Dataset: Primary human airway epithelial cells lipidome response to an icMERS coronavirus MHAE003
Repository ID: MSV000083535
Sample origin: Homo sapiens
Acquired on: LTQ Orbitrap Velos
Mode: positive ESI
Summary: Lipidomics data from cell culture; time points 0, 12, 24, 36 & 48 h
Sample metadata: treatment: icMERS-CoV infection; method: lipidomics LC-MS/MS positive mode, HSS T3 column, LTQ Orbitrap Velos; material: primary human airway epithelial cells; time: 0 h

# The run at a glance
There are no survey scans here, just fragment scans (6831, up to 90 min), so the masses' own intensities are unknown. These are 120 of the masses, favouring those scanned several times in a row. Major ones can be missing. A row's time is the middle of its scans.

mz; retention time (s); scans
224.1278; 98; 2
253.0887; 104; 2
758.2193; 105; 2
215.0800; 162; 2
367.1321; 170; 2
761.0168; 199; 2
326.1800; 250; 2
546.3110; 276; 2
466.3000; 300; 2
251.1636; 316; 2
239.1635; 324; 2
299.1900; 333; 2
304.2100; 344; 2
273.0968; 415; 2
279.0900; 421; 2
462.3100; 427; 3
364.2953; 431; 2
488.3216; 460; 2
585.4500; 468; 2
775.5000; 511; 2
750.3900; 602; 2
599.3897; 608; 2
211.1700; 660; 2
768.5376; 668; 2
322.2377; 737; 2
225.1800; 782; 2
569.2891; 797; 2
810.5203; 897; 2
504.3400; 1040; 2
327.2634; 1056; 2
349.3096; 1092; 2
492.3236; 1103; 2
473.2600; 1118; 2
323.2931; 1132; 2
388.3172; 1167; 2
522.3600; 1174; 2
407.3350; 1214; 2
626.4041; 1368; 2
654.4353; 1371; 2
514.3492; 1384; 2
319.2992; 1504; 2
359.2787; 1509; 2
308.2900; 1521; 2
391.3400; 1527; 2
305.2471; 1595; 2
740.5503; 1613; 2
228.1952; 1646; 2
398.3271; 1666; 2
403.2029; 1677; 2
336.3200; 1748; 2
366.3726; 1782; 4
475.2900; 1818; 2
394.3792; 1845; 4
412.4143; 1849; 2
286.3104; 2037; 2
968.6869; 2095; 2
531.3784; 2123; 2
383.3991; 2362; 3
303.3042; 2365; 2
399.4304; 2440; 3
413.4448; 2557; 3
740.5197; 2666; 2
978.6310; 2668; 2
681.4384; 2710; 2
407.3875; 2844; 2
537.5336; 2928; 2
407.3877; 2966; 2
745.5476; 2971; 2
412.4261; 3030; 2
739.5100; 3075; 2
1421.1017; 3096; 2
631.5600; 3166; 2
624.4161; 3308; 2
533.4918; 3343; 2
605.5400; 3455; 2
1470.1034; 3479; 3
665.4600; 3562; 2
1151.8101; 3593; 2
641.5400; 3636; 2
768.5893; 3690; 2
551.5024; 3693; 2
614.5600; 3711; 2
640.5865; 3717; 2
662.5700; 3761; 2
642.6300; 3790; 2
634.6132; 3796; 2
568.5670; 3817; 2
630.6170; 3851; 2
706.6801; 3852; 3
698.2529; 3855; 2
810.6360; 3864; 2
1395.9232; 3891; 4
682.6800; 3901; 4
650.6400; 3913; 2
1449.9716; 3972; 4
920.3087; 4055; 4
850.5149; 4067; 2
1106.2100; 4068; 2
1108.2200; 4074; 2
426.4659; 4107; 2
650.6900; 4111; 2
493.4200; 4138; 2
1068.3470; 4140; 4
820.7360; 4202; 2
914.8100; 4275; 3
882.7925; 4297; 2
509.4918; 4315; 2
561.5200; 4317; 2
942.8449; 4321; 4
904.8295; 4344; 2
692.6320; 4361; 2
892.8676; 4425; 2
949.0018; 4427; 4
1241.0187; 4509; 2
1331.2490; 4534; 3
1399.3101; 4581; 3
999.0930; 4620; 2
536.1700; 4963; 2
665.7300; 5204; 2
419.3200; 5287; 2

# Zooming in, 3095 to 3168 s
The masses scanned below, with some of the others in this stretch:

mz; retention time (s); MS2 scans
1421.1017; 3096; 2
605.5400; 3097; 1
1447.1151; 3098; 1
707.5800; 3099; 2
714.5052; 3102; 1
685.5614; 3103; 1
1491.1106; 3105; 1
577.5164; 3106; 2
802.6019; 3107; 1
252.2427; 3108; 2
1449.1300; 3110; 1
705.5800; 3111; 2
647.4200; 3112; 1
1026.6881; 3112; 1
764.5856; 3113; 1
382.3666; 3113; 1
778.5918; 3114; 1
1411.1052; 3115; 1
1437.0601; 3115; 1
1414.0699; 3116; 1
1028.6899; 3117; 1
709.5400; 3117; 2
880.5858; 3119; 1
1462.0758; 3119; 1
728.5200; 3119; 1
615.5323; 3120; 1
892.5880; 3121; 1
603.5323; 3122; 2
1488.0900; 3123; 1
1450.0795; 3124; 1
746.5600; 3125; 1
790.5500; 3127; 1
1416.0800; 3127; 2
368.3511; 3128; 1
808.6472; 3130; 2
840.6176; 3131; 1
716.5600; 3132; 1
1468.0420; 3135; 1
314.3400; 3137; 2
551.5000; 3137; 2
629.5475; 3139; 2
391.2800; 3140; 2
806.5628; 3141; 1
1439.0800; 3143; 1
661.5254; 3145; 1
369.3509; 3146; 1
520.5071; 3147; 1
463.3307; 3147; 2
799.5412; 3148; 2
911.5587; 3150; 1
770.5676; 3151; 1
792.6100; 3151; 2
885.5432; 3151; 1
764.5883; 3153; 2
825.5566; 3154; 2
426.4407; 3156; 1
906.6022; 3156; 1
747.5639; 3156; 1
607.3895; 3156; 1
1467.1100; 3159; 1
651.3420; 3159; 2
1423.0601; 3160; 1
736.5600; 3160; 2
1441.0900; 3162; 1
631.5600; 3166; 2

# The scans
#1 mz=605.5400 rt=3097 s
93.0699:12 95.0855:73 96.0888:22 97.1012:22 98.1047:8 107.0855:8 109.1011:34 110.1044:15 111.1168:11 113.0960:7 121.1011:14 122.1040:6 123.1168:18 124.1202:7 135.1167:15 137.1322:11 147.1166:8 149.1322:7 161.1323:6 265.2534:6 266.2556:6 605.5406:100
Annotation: Ion formula probably C39H71O4+. The selected precursor is its M+2 isotope peak. Confidence 0.57.

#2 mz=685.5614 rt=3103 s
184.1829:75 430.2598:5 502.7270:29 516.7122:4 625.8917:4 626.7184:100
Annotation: Likely inorganic or metal-containing ion. Confidence 0.65.

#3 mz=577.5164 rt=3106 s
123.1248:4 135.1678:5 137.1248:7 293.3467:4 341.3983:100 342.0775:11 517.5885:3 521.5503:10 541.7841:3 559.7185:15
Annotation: The ion is C37H69O4+. This scan alone may not settle the call.

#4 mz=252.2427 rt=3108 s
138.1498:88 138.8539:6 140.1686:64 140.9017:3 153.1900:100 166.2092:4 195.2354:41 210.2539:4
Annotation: The ion is C15H30N3+. This scan alone may not settle the call. Much of the strong signal is not assigned to this ion.

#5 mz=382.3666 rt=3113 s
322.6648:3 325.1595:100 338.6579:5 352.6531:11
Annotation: Ion formula probably C24H48NO2+. Much of the strong signal is not assigned to this ion.

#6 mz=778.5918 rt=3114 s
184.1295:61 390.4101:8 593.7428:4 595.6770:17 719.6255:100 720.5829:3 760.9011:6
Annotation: Ion formula probably C42H85NO9P+. This scan alone may not settle the call.

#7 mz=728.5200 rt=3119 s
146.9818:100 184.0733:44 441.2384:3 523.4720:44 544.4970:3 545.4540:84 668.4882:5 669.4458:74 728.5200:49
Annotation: Ion C38H76NNaO8P+, likely [M+Na]+ of C38H76NO8P; structure open. Confidence 0.89. Class: Glycerophospholipids.
Fragment ions: 146.9818 C2H5NaO4P+; 669.4458 C35H67NaO8P+ (C3H9N lost); 728.5200 C38H76NNaO8P+ precursor

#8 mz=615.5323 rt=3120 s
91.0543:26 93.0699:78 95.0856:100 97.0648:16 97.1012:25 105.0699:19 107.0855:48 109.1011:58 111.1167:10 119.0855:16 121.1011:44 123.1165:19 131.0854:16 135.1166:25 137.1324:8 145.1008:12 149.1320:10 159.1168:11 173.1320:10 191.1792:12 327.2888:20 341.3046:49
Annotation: Ion formula probably C40H71O4+. Confidence 0.87. Class: Glycerolipids.
Fragment ions: 91.0543 C7H7+; 93.0699 C7H9+; 95.0856 C7H11+; 97.0648 C6H9O+; 97.1012 C7H13+; 105.0699 C8H9+; 107.0855 C8H11+; 109.1011 C8H13+; 111.1167 C8H15+; 119.0855 C9H11+; 121.1011 C9H13+; 123.1165 C9H15+; 131.0854 C10H11+; 135.1166 C10H15+; 137.1324 C10H17+; 145.1008 C11H13+; 149.1320 C11H17+; 159.1168 C12H15+; 173.1320 C13H17+; 191.1792 C14H23+; 327.2888 C20H39O3+; 341.3046 C21H41O3+

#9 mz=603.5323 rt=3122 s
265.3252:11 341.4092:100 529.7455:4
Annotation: The ion is C39H71O4+. This scan alone may not settle the call. Much of the strong signal is not assigned to this ion.

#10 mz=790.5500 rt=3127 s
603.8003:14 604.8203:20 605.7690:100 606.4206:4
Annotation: Ion formula probably C42H79NO10P+. The selected precursor is its M+2 isotope peak.

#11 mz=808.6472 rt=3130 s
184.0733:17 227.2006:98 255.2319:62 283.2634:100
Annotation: [M+NH4]+ of C44H86O11; a weak lead is CCCCCCCCCCCCCCCC(=O)OCCOCCOCCOCCOCCOCCOCCOCCOC(=O)CCCCCCCCCCC or something close to it. Confidence 0.54. Class: Glycerolipids.
Fragment ions: 227.2006 C14H27O2+; 255.2319 C16H31O2+; 283.2634 C18H35O2+

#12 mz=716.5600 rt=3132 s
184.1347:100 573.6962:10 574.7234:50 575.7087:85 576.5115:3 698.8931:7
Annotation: Ion formula probably C40H79NO7P+. This scan alone may not settle the call. Much of the strong signal is not assigned to this ion.

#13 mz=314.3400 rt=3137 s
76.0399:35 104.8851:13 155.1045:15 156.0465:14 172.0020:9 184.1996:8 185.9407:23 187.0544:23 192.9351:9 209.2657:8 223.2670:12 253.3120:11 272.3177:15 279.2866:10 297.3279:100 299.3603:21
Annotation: Ion formula probably C20H44NO+. This scan alone may not settle the call. Much of the strong signal is not assigned to this ion.

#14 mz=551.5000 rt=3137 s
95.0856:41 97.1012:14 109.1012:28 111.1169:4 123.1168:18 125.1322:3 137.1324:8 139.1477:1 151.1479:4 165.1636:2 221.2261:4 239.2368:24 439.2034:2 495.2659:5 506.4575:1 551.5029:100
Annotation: The ion is C35H67O4+. Confidence 1.00.
Fragment ions: 95.0856 C7H11+; 97.1012 C7H13+; 109.1012 C8H13+; 111.1169 C8H15+; 123.1168 C9H15+; 125.1322 C9H17+; 137.1324 C10H17+; 151.1479 C11H19+; 165.1636 C12H21+; 221.2261 C16H29+; 239.2368 C16H31O+; 551.5029 C35H67O4+ precursor

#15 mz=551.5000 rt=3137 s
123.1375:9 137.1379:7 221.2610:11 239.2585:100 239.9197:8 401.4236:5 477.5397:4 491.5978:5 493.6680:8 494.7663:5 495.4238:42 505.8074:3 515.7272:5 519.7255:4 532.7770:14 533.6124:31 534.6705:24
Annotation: The ion is C35H67O4+. This scan alone may not settle the call.

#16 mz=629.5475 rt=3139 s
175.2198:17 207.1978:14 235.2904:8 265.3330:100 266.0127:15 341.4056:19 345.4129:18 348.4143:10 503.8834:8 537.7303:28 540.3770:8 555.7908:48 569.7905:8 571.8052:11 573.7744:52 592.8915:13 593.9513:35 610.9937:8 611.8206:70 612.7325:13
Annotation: The ion is C41H73O4+. This scan alone may not settle the call.

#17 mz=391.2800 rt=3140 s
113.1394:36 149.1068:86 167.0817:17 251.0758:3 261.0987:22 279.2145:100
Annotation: Small ions: 167.0817 C8H11N2O2+, 149.1068 C9H13N2+.

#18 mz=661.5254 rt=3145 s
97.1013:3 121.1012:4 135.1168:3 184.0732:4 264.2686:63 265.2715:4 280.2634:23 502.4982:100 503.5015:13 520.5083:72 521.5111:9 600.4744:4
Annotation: Likely the lipid PE-Cer 34:1;O2 (C36H73N2O6P, [M+H]+). Confidence 0.82.
Fragment ions: 121.1012 C9H13+; 264.2686 C18H34N+; 280.2634 C18H34NO+; 502.4982 C34H64NO+; 520.5083 C34H66NO2+ (C2H8NO4P lost)

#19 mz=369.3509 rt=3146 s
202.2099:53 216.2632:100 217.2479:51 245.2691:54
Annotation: The ion is C27H45+. This scan alone may not settle the call. Much of the strong signal is not assigned to this ion.

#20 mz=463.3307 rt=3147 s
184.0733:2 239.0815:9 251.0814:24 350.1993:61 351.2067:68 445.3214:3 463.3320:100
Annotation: [M+H]+ of C30H42N2O2; a weak lead is 1,4-bis(octylamino)anthracene-9,10-dione, CCCCCCCCNc1ccc(NCCCCCCCC)c2c1C(=O)c1ccccc1C2=O or something close to it. Confidence 0.52. Class: Anthracenes.
Fragment ions: 239.0815 C14H11N2O2+; 251.0814 C15H11N2O2+; 350.1993 C22H26N2O2+•; 351.2067 C22H27N2O2+ (C8H16 lost); 445.3214 C30H41N2O+ (H2O lost); 463.3320 C30H43N2O2+ precursor
Chance of each structure for C30H42N2O2 [M+H]+: 1,4-bis(octylamino)anthracene-9,10-dione, CCCCCCCCNc1ccc(NCCCCCCCC)c2c1C(=O)c1ccccc1C2=O (0.26); 1,4-bis(2-ethylhexylamino)anthracene-9,10-dione, CCCCC(CC)CNc1ccc(NCC(CC)CCCC)c2c1C(=O)c1ccccc1C2=O (0.26); other (0.48)

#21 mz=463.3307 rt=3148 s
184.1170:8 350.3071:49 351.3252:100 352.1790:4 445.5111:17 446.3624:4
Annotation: The ion is C30H43N2O2+. This scan alone may not settle the call.

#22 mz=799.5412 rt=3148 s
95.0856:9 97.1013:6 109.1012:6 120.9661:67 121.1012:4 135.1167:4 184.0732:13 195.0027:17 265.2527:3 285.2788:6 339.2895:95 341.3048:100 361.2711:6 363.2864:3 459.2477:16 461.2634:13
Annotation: Ion formula probably C42H81NaO10P+.
Fragment ions: 95.0856 C7H11+; 97.1013 C7H13+; 109.1012 C8H13+; 135.1167 C10H15+; 195.0027 C3H9NaO6P+; 285.2788 C18H37O2+; 339.2895 C21H39O3+; 341.3048 C21H41O3+; 361.2711 C21H38NaO3+; 459.2477 C21H41NaO7P+; 461.2634 C21H43NaO7P+

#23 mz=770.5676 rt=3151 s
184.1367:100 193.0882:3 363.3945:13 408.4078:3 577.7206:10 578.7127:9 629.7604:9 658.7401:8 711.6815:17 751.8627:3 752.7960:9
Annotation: Tentatively the lipid PA 40:4 (C43H77O8P, [M+NH4]+). Confidence 0.51.

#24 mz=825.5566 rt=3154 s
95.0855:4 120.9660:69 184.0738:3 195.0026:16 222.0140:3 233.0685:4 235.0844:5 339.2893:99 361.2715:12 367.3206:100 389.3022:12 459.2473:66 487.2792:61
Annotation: Ion formula probably C44H83NaO10P+.
Fragment ions: 195.0026 C3H9NaO6P+; 339.2893 C21H39O3+; 361.2715 C21H38NaO3+; 367.3206 C23H43O3+; 389.3022 C23H42NaO3+; 459.2473 C21H41NaO7P+; 487.2792 C23H45NaO7P+

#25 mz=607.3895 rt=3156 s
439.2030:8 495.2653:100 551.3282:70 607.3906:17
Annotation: Ion formula probably C38H56O4P+. Confidence 0.70.
Fragment ions: 439.2030 C26H32O4P+ (C12H24 lost); 495.2653 C30H40O4P+ (C8H16 lost); 551.3282 C34H48O4P+ (C4H8 lost); 607.3906 C38H56O4P+ precursor
Chance of each structure for C38H55O4P [M+H]+: CC(C)(C)c1ccc(OP(=O)(Oc2ccc(C(C)(C)C)cc2C(C)(C)C)Oc2ccc(C(C)(C)C)cc2C(C)(C)C)cc1 (in silico) (0.14); other (0.86)

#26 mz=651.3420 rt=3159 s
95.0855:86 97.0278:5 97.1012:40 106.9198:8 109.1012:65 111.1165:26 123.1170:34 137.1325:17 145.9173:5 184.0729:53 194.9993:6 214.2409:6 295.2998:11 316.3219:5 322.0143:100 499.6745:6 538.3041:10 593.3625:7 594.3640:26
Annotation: Small ions: 137.1325 C10H17+, 123.1170 C9H15+, 111.1165 C8H15+, 109.1012 C8H13+, 97.1012 C7H13+, 95.0855 C7H11+. Tentative formulas, best first: C30H56N2O9PS+ 0.25.

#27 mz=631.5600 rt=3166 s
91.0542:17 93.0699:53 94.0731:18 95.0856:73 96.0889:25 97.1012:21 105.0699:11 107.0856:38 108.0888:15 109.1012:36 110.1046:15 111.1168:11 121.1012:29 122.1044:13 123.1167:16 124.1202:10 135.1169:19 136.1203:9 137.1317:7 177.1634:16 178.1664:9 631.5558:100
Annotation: Small ions: 137.1317 C10H17+, 135.1169 C10H15+, 123.1167 C9H15+, 121.1012 C9H13+, 111.1168 C8H15+, 109.1012 C8H13+, 107.0856 C8H11+, 105.0699 C8H9+, 97.1012 C7H13+, 95.0856 C7H11+, 93.0699 C7H9+, 91.0542 C7H7+. Often a marker: 91.0542 (benzyl or tropylium); isomers are possible. Tentative formulas, best first: C36H75N2O6+ 0.09.

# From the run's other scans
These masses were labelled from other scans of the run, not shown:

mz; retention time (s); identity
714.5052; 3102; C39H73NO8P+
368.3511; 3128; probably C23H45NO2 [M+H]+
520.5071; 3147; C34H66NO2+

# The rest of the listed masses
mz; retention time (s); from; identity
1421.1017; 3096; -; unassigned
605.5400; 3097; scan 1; perhaps an isotope peak of C39H71O4+
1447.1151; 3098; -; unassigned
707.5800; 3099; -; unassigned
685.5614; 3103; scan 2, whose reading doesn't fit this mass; unassigned
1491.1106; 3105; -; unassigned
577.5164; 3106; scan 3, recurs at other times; probably C37H69O4+ (perhaps background, or a peak's tail)
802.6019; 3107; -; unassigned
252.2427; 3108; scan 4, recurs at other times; probably C15H30N3+ (the spectrum may be mixed) (perhaps background, or a peak's tail)
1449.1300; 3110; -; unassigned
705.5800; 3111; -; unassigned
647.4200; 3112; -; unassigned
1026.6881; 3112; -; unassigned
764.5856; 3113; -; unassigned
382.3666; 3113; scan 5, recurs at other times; tentatively C24H48NO2+ (the spectrum may be mixed) (perhaps background, or a peak's tail)
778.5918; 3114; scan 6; tentatively C42H85NO9P+
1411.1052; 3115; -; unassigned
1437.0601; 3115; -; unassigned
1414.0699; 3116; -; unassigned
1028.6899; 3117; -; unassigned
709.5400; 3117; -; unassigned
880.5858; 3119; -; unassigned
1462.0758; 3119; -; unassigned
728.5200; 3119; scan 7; probably C38H76NO8P [M+Na]+
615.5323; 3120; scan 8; tentatively C40H71O4+
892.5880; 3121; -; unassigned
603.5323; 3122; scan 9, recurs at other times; probably C39H71O4+ (the spectrum may be mixed) (perhaps background, or a peak's tail)
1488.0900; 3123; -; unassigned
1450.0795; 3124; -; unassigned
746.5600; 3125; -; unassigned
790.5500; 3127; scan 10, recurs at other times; perhaps an isotope peak of C42H79NO10P+ (perhaps background, or a peak's tail)
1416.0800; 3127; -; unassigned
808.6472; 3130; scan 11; tentatively CCCCCCCCCCCCCCCC(=O)OCCOCCOCCOCCOCCOCCOCCOCCOC(=O)CCCCCCCCCCC or an isomer, C44H86O11 [M+NH4]+, usually a lab contaminant
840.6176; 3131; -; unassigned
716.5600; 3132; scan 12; tentatively C40H79NO7P+ (the spectrum may be mixed)
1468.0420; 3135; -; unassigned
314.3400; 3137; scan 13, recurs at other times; tentatively C20H44NO+ (the spectrum may be mixed) (perhaps background, or a peak's tail)
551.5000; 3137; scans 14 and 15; C35H67O4+
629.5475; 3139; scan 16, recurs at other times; probably C41H73O4+ (perhaps background, or a peak's tail)
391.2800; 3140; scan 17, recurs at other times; unassigned (perhaps background, or a peak's tail)
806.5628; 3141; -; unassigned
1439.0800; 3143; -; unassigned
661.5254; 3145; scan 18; likely PE-Cer 34:1;O2, C36H73N2O6P [M+H]+
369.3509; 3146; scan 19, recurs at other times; probably C27H45+ (the spectrum may be mixed) (perhaps background, or a peak's tail)
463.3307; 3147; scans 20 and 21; tentatively 1,4-bis(octylamino)anthracene-9,10-dione or an isomer, C30H42N2O2 [M+H]+, usually a lab contaminant
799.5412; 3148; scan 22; tentatively C42H81NaO10P+
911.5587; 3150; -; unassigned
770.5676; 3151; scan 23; tentatively PA 40:4, C43H77O8P [M+NH4]+
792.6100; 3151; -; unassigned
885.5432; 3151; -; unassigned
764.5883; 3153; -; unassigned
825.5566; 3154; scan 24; tentatively C44H83NaO10P+
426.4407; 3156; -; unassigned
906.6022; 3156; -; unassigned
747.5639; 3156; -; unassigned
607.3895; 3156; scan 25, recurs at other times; tentatively C38H56O4P+ (perhaps background, or a peak's tail)
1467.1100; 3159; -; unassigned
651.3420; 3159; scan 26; unassigned
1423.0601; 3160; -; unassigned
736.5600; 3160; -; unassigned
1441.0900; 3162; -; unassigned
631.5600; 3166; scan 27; unassigned